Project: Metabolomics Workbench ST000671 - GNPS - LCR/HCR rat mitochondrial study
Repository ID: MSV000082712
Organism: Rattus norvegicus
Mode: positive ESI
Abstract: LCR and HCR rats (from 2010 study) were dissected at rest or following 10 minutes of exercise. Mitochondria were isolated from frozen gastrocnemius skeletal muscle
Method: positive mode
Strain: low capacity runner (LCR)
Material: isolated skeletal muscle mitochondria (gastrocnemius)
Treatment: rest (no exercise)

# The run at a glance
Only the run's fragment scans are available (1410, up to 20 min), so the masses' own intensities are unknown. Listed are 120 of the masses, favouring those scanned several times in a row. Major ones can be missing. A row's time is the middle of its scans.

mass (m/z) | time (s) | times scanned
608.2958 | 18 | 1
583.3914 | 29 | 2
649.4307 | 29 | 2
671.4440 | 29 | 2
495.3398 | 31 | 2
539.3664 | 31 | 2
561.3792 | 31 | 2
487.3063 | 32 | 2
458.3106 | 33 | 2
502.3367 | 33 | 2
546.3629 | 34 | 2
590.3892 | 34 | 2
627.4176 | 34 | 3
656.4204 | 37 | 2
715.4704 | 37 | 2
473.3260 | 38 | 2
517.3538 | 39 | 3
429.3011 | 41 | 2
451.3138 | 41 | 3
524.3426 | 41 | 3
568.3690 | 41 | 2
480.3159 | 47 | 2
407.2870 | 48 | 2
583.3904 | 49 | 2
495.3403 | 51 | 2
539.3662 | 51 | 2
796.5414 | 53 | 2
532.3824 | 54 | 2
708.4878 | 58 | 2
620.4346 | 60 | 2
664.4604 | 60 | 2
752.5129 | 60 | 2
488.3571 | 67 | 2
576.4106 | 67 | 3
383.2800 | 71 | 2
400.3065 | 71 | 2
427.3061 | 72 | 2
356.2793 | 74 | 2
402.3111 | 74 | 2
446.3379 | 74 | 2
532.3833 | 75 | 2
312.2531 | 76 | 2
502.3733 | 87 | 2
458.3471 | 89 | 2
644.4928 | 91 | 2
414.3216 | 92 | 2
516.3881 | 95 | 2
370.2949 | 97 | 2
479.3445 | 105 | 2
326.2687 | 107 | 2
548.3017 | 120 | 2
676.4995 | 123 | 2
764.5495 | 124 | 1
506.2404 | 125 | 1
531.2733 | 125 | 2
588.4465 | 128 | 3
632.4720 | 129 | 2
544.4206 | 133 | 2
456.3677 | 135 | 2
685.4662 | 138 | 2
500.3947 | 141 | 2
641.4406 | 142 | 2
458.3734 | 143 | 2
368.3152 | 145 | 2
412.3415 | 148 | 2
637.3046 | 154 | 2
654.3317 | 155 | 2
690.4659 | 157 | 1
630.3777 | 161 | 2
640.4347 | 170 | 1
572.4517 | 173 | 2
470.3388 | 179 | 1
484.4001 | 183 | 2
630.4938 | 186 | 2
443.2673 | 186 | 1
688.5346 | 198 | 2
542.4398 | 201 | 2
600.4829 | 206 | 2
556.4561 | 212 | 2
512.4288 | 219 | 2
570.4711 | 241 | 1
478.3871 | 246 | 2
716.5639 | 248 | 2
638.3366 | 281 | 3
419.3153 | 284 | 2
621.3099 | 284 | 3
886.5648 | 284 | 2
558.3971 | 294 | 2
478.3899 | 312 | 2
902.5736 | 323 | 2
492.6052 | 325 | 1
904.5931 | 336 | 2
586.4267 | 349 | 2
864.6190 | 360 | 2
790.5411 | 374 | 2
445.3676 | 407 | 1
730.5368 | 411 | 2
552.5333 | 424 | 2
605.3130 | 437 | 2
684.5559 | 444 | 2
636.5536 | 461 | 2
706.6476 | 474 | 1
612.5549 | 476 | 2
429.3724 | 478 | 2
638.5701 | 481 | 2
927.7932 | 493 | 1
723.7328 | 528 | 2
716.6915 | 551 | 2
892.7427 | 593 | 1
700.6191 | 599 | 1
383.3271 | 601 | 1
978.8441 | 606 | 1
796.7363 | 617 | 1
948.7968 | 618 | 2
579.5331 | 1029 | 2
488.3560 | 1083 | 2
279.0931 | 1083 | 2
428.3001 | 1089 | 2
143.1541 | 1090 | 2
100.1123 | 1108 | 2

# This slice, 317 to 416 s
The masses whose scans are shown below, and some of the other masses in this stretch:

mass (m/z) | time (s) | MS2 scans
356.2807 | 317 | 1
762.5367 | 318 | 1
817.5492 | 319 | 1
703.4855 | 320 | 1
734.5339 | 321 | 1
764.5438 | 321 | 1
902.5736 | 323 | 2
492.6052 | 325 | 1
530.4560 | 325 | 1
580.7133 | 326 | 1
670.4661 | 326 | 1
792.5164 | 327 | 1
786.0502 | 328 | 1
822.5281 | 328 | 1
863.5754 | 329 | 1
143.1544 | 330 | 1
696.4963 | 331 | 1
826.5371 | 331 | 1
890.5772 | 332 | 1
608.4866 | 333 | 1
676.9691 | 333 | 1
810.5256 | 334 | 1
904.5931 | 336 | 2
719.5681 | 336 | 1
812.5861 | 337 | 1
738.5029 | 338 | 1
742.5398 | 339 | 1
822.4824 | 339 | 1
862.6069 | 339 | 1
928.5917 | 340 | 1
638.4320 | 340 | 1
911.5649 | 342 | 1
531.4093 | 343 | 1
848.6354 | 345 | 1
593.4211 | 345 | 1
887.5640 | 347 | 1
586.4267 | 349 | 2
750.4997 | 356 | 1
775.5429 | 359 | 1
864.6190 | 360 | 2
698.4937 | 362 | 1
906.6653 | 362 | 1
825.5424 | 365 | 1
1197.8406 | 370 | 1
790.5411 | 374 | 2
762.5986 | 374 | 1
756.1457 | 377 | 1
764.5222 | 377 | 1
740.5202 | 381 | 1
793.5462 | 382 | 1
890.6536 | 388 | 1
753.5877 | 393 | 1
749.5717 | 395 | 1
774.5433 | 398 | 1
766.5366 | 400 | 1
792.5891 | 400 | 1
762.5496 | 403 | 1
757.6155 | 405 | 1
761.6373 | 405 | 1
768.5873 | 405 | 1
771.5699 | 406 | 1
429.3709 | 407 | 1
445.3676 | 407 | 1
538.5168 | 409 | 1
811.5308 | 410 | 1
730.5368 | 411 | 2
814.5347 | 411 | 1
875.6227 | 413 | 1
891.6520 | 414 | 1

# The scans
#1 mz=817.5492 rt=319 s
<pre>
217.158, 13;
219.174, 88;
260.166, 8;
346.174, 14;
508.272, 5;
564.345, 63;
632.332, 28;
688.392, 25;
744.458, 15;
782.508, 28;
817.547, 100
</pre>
Likely formula C48H69N3O7 ([M+NH4]+, ion C48H73N4O7+). (p = 0.74).
Peak formulas, by exact mass:
817.547 = C48H73N4O7+ (precursor)
782.508 = C48H68N3O6+ (loss of H2O + NH3)
744.458 = C44H62N3O7+ (loss of C4H11N)
688.392 = C40H54N3O7+ (loss of C8H19N)
632.332 = C36H46N3O7+ (loss of C12H27N)
564.345 = C33H46N3O5+
508.272 = C30H38NO6+
346.174 = C18H24N3O4+
260.166 = C16H22NO2+
219.174 = C15H23O+
217.158 = C15H21O+
Ranked candidates for C48H69N3O7 [M+NH4]+:
CC(C)(C)c1cc(Cn2c(=O)n(Cc3cc(C(C)(C)C)c(O)c(C(C)(C)C)c3)c(=O)n(C(O)c3cc(C(C)(C)C)c(O)c(C(C)(C)C)c3)c2=O)cc(C(C)(C)C)c1O (in silico) (12%)
CC(C)(C)c1cc(Cn2c(=O)n(Cc3cc(C(C)(C)C)c(O)c(C(C)(C)C)c3)c(=O)n(Cc3cc(C(C)(C)C)c(O)c(C(C)(C)CO)c3)c2=O)cc(C(C)(C)C)c1O (in silico) (4%)
none of these (84%)

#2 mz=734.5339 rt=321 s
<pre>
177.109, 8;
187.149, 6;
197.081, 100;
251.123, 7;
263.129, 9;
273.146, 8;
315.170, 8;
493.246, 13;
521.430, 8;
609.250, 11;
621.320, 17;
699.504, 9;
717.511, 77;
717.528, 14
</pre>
Precursor loses NH3 to 717.511.

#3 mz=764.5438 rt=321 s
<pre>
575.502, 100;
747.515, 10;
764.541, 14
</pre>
Likely formula C40H75O10P ([M+NH4]+, ion C40H79NO10P+). (p = 0.98).
Peak formulas, by exact mass:
764.541 = C40H79NO10P+ (precursor)
747.515 = C40H76O10P+ (loss of NH3)
575.502 = C37H67O4+

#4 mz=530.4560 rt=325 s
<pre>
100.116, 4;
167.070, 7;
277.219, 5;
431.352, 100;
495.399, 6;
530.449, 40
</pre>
The ion is C34H60NO3+. (p = 0.97).
Peak formulas, by exact mass:
431.352 = C28H47O3+ (loss of C6H13N)
167.070 = C9H11O3+

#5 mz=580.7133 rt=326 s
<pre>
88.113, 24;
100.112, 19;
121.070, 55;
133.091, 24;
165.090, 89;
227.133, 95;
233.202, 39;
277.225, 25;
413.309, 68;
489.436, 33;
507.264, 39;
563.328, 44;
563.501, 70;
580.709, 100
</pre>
Fragments with one fitting formula: 100.112 C6H14N+.

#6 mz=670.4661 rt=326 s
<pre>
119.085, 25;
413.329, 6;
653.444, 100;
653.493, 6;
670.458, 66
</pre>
Precursor loses NH3 to 653.444. Fragments with one fitting formula: 119.085 C9H11+. Formula candidates: C40H64NO7+, score 0.48; C37H68NO7S+, score 0.28.

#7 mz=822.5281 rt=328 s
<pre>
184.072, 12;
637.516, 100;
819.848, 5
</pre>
[M+H]+ of PS 39:6, C45H76NO10P (rule-based lipid annotation). Only the total of carbons and double bonds is known.

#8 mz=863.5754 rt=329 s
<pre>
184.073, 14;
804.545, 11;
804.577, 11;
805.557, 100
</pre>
Ion formula probably C44H84N2O12P+. (p = 0.53).
Peak formulas, by exact mass:
805.557 = C43H82O11P+ (loss of CH2N2O)
804.545 = C43H81O11P+•
184.073 = C5H15NO4P+

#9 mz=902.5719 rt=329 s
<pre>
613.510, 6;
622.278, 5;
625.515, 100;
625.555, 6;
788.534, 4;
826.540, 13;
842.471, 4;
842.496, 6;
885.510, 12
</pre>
PI 38:5, C47H81O13P, [M+NH4]+; phosphatidylinositol by its class-specific fragments. Only the total of carbons and double bonds is known.
Peak formulas, by exact mass:
826.540 = C41H81NO13P+ (loss of C6H4)
625.555 = C42H73O3+

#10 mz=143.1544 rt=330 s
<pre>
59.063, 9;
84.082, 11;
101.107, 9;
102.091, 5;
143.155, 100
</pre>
Likely formula C8H18N2 ([M+H]+, ion C8H19N2+). (p = 0.87).
Peak formulas, by exact mass:
143.155 = C8H19N2+ (precursor)
101.107 = C5H13N2+ (loss of C3H6)
84.082 = C5H10N+ (loss of C3H9N)
Ranked candidates for C8H18N2 [M+H]+:
N,N'-di(propan-2-yl)ethene-1,2-diamine, CC(C)NC=CNC(C)C (6%)
N,N'-di(propan-2-yl)ethanimidamide, CC(=NC(C)C)NC(C)C (6%)
none of these (88%)

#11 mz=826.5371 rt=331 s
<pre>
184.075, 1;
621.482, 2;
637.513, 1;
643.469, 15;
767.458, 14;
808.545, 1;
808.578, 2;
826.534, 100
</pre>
Likely formula C46H78NO8P ([M+Na]+, ion C46H78NNaO8P+). (p = 0.99).
Peak formulas, by exact mass:
826.534 = C46H78NNaO8P+ (precursor)
767.458 = C43H69NaO8P+ (loss of C3H9N)
184.075 = C12H10NO+

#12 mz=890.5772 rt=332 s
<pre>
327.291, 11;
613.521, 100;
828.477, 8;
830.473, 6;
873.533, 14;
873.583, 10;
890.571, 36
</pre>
[M+NH4]+ of PI 37:4, C46H81O13P (rule-based lipid annotation). Only the total of carbons and double bonds is known.
Peak formulas, by exact mass:
890.571 = C46H85NO13P+ (precursor)
613.521 = C40H69O4+
327.291 = C20H39O3+

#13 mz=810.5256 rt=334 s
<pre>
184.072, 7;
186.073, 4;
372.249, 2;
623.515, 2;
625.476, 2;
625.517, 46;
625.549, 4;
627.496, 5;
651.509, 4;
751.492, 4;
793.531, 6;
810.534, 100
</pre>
Fragments are those of a phosphatidylserine. Mass fits PS 38:5, C44H76NO10P, as [M+H]+. Sum composition; the individual chains are not resolved.
Peak formulas, by exact mass:
810.534 = C44H77NO10P+ (precursor)
751.492 = C42H72O9P+ (loss of C2H5NO)
651.509 = C39H72O5P+ (loss of C5H5NO5)
623.515 = C38H72O4P+ (loss of C6H5NO6)
372.249 = C16H39NO6P+

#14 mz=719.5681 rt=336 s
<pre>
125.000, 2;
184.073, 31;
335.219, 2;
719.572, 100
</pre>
Likely formula C39H79N2O7P ([M+H]+, ion C39H80N2O7P+). (p = 0.91).
Peak formulas, by exact mass:
719.572 = C39H80N2O7P+ (precursor)
184.073 = C5H15NO4P+
125.000 = C2H6O4P+

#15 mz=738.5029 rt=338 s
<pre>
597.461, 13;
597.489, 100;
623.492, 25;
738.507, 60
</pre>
Lipid: PE 36:5 (C41H72NO8P, [M+H]+). Only the total of carbons and double bonds is known.
Peak formulas, by exact mass:
738.507 = C41H73NO8P+ (precursor)
597.489 = C39H65O4+ (loss of C2H8NO4P)
597.461 = C35H66O5P+ (loss of C6H7NO3)

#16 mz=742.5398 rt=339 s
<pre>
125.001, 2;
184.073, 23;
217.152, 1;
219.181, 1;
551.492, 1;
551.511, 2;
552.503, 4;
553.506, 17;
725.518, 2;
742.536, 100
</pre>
Ion formula probably C41H77NO8P+. (p = 0.59).
Peak formulas, by exact mass:
742.536 = C41H77NO8P+ (precursor)
184.073 = C5H15NO4P+

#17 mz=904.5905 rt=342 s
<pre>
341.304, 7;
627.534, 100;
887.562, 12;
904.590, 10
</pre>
Likely formula C47H83O13P ([M+NH4]+, ion C47H87NO13P+). (p = 0.99).
Peak formulas, by exact mass:
904.590 = C47H87NO13P+ (precursor)
887.562 = C47H84O13P+ (loss of NH3)
627.534 = C41H71O4+
341.304 = C21H41O3+

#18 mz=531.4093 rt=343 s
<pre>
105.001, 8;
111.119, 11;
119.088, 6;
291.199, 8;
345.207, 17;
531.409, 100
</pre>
[M+H]+ of C30H58O5S; a weak lead is CCCCCCCCCCCCOC(=O)CCSCCC(=O)OCCCCCCC(O)CCCCC or something close to it. (p = 0.65). Likely class: Carboxylic acids and derivatives.
Peak formulas, by exact mass:
531.409 = C30H59O5S+ (precursor)
345.207 = C18H33O4S+ (loss of C12H26O)
291.199 = C15H31O3S+
119.088 = C6H15S+
105.001 = C3H5O2S+
Ranked candidates for C30H58O5S [M+H]+:
CCCCCCCCCCCCOC(=O)CCSCCC(=O)OCCCCCCC(O)CCCCC (46%)
Didodecyl 3,3'-sulphinylbispropionate, CCCCCCCCCCCCOC(=O)CC[S+]([O-])CCC(=O)OCCCCCCCCCCCC (36%)
none of these (18%)

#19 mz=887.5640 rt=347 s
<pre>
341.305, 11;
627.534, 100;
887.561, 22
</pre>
Likely formula C47H83O13P ([M+H]+, ion C47H84O13P+). (p = 1.00).
Peak formulas, by exact mass:
887.561 = C47H84O13P+ (precursor)
627.534 = C41H71O4+
341.305 = C21H41O3+

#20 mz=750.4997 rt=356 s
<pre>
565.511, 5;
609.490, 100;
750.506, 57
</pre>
Ion formula probably C42H73NO8P+. (p = 0.84).
Peak formulas, by exact mass:
750.506 = C42H73NO8P+ (precursor)
609.490 = C40H65O4+ (loss of C2H8NO4P)

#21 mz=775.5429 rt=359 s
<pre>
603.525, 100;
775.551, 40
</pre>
Likely formula C42H79O10P ([M+H]+, ion C42H80O10P+). (p = 0.81)

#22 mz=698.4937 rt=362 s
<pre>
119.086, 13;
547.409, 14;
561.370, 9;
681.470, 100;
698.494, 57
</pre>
Ion formula probably C42H68NO7+. (p = 0.58).
Peak formulas, by exact mass:
698.494 = C42H68NO7+ (precursor)
681.470 = C42H65O7+ (loss of NH3)
119.086 = C9H11+
Ranked candidates for C42H64O7 [M+NH4]+:
CCCCCCCCCCCCCCCCCC(=O)OCC(O)C1OC(c2ccc(C)c(C)c2)OC2COC(c3ccc(C)c(C)c3)OC21 (14%)
none of these (86%)

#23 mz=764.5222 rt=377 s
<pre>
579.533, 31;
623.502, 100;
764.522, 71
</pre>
The ion is C43H75NO8P+.

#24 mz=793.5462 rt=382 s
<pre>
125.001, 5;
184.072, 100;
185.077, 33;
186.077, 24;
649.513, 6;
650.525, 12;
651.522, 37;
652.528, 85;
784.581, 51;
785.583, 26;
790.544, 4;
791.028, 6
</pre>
Ion formula probably C44H78N2O8P+.

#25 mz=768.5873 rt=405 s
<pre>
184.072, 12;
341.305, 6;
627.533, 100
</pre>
Likely formula C44H82NO7P ([M+H]+, ion C44H83NO7P+). (p = 0.74).
Peak formulas, by exact mass:
627.533 = C41H71O4+
341.305 = C21H41O3+
184.072 = C5H15NO4P+

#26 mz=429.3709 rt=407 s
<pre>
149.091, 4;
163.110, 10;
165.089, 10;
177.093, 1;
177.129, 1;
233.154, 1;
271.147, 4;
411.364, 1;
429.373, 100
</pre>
Ion formula probably C29H49O2+. A better scan would help confirm this.

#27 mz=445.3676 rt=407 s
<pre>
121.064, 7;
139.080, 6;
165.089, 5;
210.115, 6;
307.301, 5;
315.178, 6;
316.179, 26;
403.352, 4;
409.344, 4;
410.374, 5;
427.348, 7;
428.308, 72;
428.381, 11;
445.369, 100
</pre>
Ion formula probably C29H49O3+. The call may need more than this one scan.

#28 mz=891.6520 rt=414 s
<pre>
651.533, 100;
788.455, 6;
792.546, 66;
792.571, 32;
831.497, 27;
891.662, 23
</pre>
Ion formula probably C49H93N2NaO8P+. Another ion of the same compound would help confirm this. (p = 0.65).
Peak formulas, by exact mass:
891.662 = C49H93N2NaO8P+ (precursor)
792.546 = C43H80NNaO8P+ (loss of C6H13N)

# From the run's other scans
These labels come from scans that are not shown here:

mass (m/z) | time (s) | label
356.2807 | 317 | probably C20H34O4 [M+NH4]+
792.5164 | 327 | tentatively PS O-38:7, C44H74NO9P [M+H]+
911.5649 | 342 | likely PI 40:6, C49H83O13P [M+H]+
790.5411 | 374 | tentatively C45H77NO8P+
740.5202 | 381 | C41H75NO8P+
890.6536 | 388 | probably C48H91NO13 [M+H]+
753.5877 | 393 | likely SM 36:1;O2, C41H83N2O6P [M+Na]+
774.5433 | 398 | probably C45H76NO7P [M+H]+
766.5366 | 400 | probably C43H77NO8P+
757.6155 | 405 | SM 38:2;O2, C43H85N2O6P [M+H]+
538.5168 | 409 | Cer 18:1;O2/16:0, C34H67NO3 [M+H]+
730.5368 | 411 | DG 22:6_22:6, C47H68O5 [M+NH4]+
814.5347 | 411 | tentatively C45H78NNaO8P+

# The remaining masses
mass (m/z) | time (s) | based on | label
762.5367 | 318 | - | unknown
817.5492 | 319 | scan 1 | probably C48H69N3O7 [M+NH4]+
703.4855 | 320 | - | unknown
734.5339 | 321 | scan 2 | unknown
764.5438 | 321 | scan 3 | probably C40H75O10P [M+NH4]+
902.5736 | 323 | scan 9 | PI 38:5, C47H81O13P [M+NH4]+
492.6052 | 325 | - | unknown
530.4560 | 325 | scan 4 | C34H60NO3+
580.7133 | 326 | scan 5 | unknown
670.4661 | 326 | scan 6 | unknown
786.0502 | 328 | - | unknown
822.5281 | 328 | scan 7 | PS 39:6, C45H76NO10P [M+H]+
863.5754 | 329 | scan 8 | tentatively C44H84N2O12P+
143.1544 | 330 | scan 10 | probably C8H18N2 [M+H]+
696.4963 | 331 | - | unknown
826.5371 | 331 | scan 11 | probably C46H78NO8P [M+Na]+
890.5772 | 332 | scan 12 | PI 37:4, C46H81O13P [M+NH4]+
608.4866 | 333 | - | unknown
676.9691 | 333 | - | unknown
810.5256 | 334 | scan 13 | PS 38:5, C44H76NO10P [M+H]+
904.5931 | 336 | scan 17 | probably C47H83O13P [M+NH4]+
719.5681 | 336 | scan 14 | probably C39H79N2O7P [M+H]+
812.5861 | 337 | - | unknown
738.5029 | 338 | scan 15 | PE 36:5, C41H72NO8P [M+H]+
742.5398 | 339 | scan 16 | tentatively C41H77NO8P+
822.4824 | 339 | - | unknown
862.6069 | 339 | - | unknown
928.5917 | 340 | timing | probably [M+NH4]+ of the molecule that gives 911.5649 (likely PI 40:6)
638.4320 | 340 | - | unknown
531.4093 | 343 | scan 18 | tentatively CCCCCCCCCCCCOC(=O)CCSCCC(=O)OCCCCCCC(O)CCCCC or an isomer, C30H58O5S [M+H]+, usually a lab contaminant
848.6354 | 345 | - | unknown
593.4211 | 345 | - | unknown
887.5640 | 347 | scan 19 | probably C47H83O13P [M+H]+
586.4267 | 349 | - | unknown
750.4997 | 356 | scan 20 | tentatively C42H73NO8P+
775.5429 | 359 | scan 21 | probably C42H79O10P [M+H]+
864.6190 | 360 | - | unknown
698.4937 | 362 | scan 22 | tentatively C42H68NO7+
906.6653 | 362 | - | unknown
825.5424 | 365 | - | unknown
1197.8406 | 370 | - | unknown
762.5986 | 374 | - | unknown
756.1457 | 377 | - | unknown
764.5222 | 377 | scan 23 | probably C43H75NO8P+
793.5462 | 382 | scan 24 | tentatively C44H78N2O8P+
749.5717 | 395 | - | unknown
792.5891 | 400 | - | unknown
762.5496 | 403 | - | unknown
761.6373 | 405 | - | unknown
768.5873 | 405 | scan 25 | probably C44H82NO7P [M+H]+
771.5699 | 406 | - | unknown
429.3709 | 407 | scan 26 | tentatively C29H49O2+
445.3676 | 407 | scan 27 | tentatively C29H49O3+
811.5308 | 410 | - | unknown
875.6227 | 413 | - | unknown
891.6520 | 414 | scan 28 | tentatively C49H93N2NaO8P+

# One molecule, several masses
- At 342 s, 2 masses probably come from one molecule, likely PI 40:6 (C49H83O13P): 911.5649 [M+H]+ and 928.5917 [M+NH4]+.